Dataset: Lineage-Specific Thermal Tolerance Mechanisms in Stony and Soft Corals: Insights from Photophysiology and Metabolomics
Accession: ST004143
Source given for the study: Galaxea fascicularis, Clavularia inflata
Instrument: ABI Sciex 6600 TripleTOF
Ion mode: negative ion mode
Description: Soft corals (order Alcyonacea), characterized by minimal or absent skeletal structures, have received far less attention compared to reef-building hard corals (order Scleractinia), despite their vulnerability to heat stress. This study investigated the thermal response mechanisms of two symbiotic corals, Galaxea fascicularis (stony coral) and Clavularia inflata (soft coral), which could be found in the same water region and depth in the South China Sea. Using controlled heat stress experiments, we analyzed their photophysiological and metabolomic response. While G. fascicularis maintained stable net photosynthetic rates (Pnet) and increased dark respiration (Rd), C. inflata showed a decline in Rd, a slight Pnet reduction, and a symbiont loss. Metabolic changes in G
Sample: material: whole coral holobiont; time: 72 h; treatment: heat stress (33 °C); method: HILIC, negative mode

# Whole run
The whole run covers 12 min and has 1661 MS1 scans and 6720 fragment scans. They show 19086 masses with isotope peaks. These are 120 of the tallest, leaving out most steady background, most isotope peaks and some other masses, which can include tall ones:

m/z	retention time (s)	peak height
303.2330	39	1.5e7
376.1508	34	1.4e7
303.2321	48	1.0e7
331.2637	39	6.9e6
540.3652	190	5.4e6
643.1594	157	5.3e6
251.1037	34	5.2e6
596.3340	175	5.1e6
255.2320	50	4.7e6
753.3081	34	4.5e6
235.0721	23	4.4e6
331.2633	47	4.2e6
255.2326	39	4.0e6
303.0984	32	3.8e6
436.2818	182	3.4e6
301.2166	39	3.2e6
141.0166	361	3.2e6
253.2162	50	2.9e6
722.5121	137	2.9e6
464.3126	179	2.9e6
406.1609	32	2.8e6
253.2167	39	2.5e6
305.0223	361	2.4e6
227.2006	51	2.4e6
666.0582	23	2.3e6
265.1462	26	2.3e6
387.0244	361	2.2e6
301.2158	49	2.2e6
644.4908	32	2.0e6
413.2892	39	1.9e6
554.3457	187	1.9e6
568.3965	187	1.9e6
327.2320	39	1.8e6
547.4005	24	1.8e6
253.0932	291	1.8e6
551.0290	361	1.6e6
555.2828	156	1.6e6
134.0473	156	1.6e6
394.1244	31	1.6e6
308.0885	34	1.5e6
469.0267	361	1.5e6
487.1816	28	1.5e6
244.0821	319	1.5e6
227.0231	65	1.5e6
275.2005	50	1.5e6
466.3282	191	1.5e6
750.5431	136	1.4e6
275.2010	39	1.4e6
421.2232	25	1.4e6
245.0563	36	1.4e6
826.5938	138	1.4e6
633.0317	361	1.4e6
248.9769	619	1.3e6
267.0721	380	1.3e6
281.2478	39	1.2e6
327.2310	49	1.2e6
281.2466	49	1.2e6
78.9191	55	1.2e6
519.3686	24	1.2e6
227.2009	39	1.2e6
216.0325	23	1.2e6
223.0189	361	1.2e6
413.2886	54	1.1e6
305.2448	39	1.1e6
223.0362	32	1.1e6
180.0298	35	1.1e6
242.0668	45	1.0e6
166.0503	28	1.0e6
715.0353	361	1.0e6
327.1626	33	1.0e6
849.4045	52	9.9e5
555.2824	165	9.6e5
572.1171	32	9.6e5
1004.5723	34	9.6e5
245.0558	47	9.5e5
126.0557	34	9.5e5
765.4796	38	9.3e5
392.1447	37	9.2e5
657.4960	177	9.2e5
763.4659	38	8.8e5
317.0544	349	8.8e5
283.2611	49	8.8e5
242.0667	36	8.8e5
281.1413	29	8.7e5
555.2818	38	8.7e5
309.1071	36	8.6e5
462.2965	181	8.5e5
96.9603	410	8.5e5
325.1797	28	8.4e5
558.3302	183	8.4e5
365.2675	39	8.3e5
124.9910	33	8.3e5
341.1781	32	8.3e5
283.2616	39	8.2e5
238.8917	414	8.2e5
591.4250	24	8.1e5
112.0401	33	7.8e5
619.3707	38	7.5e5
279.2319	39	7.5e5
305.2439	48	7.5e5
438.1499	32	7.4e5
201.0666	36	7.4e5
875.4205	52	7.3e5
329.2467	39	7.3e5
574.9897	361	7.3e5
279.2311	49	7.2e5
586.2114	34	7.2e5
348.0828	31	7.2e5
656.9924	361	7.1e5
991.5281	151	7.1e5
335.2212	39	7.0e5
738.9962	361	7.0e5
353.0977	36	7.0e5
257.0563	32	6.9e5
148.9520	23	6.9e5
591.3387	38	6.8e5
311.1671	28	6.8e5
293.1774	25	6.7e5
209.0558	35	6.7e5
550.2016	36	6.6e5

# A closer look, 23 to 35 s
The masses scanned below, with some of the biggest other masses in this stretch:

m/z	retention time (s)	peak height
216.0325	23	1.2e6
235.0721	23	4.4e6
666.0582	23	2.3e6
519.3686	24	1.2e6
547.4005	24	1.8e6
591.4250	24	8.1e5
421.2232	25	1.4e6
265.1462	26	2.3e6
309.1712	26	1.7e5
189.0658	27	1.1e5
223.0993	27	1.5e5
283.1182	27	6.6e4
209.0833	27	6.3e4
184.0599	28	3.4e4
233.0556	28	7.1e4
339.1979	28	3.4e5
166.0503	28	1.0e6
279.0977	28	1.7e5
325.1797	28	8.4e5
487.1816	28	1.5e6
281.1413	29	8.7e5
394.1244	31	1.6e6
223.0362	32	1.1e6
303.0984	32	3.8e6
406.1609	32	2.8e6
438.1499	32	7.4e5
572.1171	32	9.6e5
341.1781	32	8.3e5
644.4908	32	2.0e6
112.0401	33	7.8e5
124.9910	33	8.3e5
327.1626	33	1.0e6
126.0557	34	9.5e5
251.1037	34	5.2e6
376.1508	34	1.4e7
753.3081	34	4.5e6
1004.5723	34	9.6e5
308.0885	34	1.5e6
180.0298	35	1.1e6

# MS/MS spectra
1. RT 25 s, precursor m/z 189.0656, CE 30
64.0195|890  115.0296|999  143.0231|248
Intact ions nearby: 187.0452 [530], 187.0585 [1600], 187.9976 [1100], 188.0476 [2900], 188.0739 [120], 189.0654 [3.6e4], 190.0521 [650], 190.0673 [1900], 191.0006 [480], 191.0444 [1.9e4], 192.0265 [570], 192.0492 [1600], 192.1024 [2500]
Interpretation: Best ion formula, uncertain: C10H9N2O2-. Confidence 0.78.
Fragment ions:
64.0195 C4H2N-

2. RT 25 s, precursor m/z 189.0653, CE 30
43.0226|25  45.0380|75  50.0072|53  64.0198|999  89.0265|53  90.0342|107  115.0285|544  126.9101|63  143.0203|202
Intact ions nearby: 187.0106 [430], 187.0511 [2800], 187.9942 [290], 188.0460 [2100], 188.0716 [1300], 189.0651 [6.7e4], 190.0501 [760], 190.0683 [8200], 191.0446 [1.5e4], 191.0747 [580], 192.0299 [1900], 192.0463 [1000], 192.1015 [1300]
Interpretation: Best ion formula, uncertain: C10H9N2O2-. Confidence 0.78.
Fragment ions:
64.0198 C4H2N-
90.0342 C6H4N-

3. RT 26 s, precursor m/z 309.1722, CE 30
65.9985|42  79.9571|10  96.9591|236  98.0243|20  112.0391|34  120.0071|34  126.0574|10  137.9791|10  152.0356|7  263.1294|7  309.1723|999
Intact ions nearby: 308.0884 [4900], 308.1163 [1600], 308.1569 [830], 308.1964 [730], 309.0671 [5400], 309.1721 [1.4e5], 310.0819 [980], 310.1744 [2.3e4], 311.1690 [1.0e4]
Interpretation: Likely C12-ae1s (tentative), CCCCCCCCCCCCOCCOS(=O)(=O)O or a close isomer (C14H30O5S, [M-H]-). Confidence 0.79.
Fragment ions:
96.9591 HO4S-
309.1723 precursor

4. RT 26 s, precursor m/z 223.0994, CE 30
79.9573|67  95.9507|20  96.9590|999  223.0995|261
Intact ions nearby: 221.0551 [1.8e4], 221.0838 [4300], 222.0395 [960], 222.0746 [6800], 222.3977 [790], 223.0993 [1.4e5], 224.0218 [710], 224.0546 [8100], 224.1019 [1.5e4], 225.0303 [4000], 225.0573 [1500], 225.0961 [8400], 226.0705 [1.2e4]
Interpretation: C9H19O4S-; most likely C9H20O4S as [M-H]-. No structure assigned. Confidence 0.99.
Candidates for C9H20O4S [M-H]-, with the chance of each:
Monononyl sulfate, CCCCCCCCCOS(=O)(=O)O 11%
7-methyloctyl hydrogen sulfate, CC(C)CCCCCCOS(=O)(=O)O 3%
3-methyloctyl hydrogen sulfate, CCCCCC(C)CCOS(=O)(=O)O 3%
not listed 83%
Fragment ions:
96.9590 HO4S-
223.0995 precursor

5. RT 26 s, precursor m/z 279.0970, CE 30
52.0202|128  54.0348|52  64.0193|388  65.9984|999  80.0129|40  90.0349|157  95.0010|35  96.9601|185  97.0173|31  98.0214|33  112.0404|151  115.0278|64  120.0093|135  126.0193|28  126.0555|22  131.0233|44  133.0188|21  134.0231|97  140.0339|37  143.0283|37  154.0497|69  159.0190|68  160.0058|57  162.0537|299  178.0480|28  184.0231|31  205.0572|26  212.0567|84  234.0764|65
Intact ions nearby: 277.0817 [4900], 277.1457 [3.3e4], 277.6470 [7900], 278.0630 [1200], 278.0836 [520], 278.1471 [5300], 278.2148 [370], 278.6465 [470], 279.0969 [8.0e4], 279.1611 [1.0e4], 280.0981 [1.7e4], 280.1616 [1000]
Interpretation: C13H15N2O5-; most likely C13H16N2O5 as [M-H]-. No structure assigned. Confidence 0.77.
Fragment ions:
52.0202 C3H2N-
54.0348 C3H4N-
64.0193 C4H2N-
65.9984 C3NO-
80.0129 C4H2NO-
90.0349 C6H4N-
112.0404 C5H6NO2-
134.0231 C7H4NO2-
154.0497 C7H8NO3-
212.0567 C9H10NO5-
234.0764 C12H12NO4-

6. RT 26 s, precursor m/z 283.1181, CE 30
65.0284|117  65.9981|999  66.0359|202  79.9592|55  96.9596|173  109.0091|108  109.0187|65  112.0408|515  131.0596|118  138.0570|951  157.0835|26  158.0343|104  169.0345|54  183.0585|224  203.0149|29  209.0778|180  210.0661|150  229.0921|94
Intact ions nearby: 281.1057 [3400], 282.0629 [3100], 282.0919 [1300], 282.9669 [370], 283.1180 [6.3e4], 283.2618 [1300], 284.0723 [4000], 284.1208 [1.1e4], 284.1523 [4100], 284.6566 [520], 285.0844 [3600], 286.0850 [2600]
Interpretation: Best ion formula, uncertain: C15H15N4O2-. Confidence 0.68.
Fragment ions:
65.9981 C3NO-
66.0359 C4H4N-
112.0408 C5H6NO2-
131.0596 C8H7N2-
138.0570 C7H8NO2-
183.0585 C11H7N2O-
210.0661 C12H8N3O-

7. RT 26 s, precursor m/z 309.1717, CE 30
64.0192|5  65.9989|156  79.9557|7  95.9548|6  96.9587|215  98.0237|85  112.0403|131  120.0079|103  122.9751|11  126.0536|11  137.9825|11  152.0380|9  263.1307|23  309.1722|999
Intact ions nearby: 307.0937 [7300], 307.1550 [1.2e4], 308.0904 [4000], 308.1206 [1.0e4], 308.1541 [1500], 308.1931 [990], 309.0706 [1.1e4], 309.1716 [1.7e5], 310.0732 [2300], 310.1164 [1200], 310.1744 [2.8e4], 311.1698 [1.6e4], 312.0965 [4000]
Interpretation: Likely C12-ae1s (tentative), CCCCCCCCCCCCOCCOS(=O)(=O)O or a close isomer (C14H30O5S, [M-H]-).

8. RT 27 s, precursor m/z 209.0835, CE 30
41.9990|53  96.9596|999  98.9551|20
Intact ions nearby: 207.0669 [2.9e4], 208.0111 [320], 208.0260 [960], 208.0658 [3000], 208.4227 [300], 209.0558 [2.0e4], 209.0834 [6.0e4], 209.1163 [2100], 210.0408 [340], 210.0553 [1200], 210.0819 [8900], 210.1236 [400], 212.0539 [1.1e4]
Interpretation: C8H17O4S-; most likely C8H18O4S as [M-H]-. No structure assigned. Confidence 0.99. Likely class: Organic sulfuric acids and derivatives.
Fragment ions:
96.9596 HO4S-

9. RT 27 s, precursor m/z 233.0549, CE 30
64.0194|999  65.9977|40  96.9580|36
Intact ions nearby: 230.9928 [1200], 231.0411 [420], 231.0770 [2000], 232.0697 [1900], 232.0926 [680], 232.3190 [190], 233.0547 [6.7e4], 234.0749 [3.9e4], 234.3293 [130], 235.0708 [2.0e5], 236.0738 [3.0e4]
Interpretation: Best ion formula, uncertain: C11H9N2O4-. Another ion of the same compound would help confirm this. Confidence 0.64.
Fragment ions:
64.0194 C4H2N-
65.9977 C3NO-

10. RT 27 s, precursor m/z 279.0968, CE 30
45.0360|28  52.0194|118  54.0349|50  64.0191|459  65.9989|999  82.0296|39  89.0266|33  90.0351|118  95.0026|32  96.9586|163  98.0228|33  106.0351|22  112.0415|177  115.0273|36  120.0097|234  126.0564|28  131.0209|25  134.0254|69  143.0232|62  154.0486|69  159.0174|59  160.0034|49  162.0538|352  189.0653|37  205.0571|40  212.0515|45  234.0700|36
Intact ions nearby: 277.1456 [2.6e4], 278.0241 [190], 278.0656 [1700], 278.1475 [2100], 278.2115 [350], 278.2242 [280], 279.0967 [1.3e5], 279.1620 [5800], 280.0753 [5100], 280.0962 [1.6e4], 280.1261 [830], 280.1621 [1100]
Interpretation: C13H15N2O5-; most likely C13H16N2O5 as [M-H]-. No structure assigned. Confidence 0.77.
Fragment ions:
52.0194 C3H2N-
54.0349 C3H4N-
64.0191 C4H2N-
65.9989 C3NO-
90.0351 C6H4N-
112.0415 C5H6NO2-
134.0254 C7H4NO2-

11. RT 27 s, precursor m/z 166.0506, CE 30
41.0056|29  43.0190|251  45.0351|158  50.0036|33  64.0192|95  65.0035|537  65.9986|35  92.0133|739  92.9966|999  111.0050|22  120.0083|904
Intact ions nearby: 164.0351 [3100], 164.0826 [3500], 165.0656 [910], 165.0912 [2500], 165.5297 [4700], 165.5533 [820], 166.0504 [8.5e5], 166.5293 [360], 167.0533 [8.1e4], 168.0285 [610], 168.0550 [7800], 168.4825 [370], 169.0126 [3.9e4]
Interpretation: Composition C8H8NO3-; not identified further. Confidence 0.99.
Fragment ions:
43.0190 C2H3O-
45.0351 C2H5O-
64.0192 C4H2N-
65.0035 C4HO-

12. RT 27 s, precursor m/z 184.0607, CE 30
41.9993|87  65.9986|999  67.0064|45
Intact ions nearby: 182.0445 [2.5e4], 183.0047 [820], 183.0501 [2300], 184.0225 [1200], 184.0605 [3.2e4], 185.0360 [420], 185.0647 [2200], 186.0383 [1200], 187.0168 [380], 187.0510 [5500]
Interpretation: C8H10NO4-; most likely C8H11NO4 as [M-H]-. No structure assigned. Confidence 0.98.
Fragment ions:
41.9993 CNO-
65.9986 C3NO-

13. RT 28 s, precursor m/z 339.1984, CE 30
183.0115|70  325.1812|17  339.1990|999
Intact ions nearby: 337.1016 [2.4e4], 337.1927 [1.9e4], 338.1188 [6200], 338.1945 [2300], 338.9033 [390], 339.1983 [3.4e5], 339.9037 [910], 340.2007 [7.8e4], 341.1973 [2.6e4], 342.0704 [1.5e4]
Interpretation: C19H31O3S-; most likely C19H32O3S as [M-H]-. No structure assigned. A better scan would help confirm this. Confidence 0.87.
Candidates for C19H32O3S [M-H]-, with the chance of each:
4-tridecylbenzenesulfonic acid, CCCCCCCCCCCCCc1ccc(S(=O)(=O)O)cc1 45%
3-tridecylbenzenesulfonic acid, CCCCCCCCCCCCCc1cccc(S(=O)(=O)O)c1 5%
not listed 50%
Fragment ions:
183.0115 C8H7O3S-
325.1812 C18H29O3S-
339.1990 precursor

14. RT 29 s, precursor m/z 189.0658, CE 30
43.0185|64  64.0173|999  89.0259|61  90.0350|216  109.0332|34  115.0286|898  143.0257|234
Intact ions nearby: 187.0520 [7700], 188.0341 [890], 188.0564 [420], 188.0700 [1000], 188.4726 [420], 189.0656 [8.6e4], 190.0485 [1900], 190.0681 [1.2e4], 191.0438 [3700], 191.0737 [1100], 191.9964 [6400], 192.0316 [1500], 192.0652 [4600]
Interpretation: Best ion formula, uncertain: C10H9N2O2-. Confidence 0.78.
Fragment ions:
43.0185 C2H3O-
90.0350 C6H4N-

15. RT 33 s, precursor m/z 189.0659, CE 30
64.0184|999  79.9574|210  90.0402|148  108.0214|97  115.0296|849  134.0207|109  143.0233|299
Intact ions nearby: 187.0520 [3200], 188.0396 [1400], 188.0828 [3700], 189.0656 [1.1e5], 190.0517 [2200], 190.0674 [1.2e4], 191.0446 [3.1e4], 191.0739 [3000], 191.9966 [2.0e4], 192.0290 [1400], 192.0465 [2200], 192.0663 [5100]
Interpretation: Best ion formula, uncertain: C10H9N2O2-. Confidence 0.78.
Fragment ions:
64.0184 C4H2N-

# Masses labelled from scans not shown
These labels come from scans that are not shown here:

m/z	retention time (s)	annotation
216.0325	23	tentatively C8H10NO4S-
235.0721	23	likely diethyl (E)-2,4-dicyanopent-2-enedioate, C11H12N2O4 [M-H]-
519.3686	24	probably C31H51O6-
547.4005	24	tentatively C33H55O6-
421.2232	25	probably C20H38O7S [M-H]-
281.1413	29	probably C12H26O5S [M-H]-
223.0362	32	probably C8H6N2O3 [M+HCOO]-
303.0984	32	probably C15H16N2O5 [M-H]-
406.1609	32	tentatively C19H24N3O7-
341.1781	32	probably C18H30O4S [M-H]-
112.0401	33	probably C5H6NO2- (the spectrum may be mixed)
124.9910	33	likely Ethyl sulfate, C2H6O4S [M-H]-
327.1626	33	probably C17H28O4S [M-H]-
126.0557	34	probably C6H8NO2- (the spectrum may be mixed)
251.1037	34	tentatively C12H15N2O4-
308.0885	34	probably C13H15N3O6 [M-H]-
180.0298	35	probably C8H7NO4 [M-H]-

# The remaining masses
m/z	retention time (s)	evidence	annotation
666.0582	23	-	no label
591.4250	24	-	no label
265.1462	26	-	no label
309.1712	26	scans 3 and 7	likely C12-ae1s (tentative) or an isomer, C14H30O5S [M-H]-, usually a lab contaminant
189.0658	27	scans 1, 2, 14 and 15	tentatively C10H9N2O2-
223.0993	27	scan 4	probably C9H20O4S [M-H]-
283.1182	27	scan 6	tentatively C15H15N4O2-
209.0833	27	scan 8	probably C8H18O4S [M-H]-
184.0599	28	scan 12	probably C8H11NO4 [M-H]-
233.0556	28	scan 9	tentatively C11H9N2O4-
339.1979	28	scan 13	probably C19H32O3S [M-H]-
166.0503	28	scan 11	C8H8NO3-
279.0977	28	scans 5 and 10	probably C13H16N2O5 [M-H]-
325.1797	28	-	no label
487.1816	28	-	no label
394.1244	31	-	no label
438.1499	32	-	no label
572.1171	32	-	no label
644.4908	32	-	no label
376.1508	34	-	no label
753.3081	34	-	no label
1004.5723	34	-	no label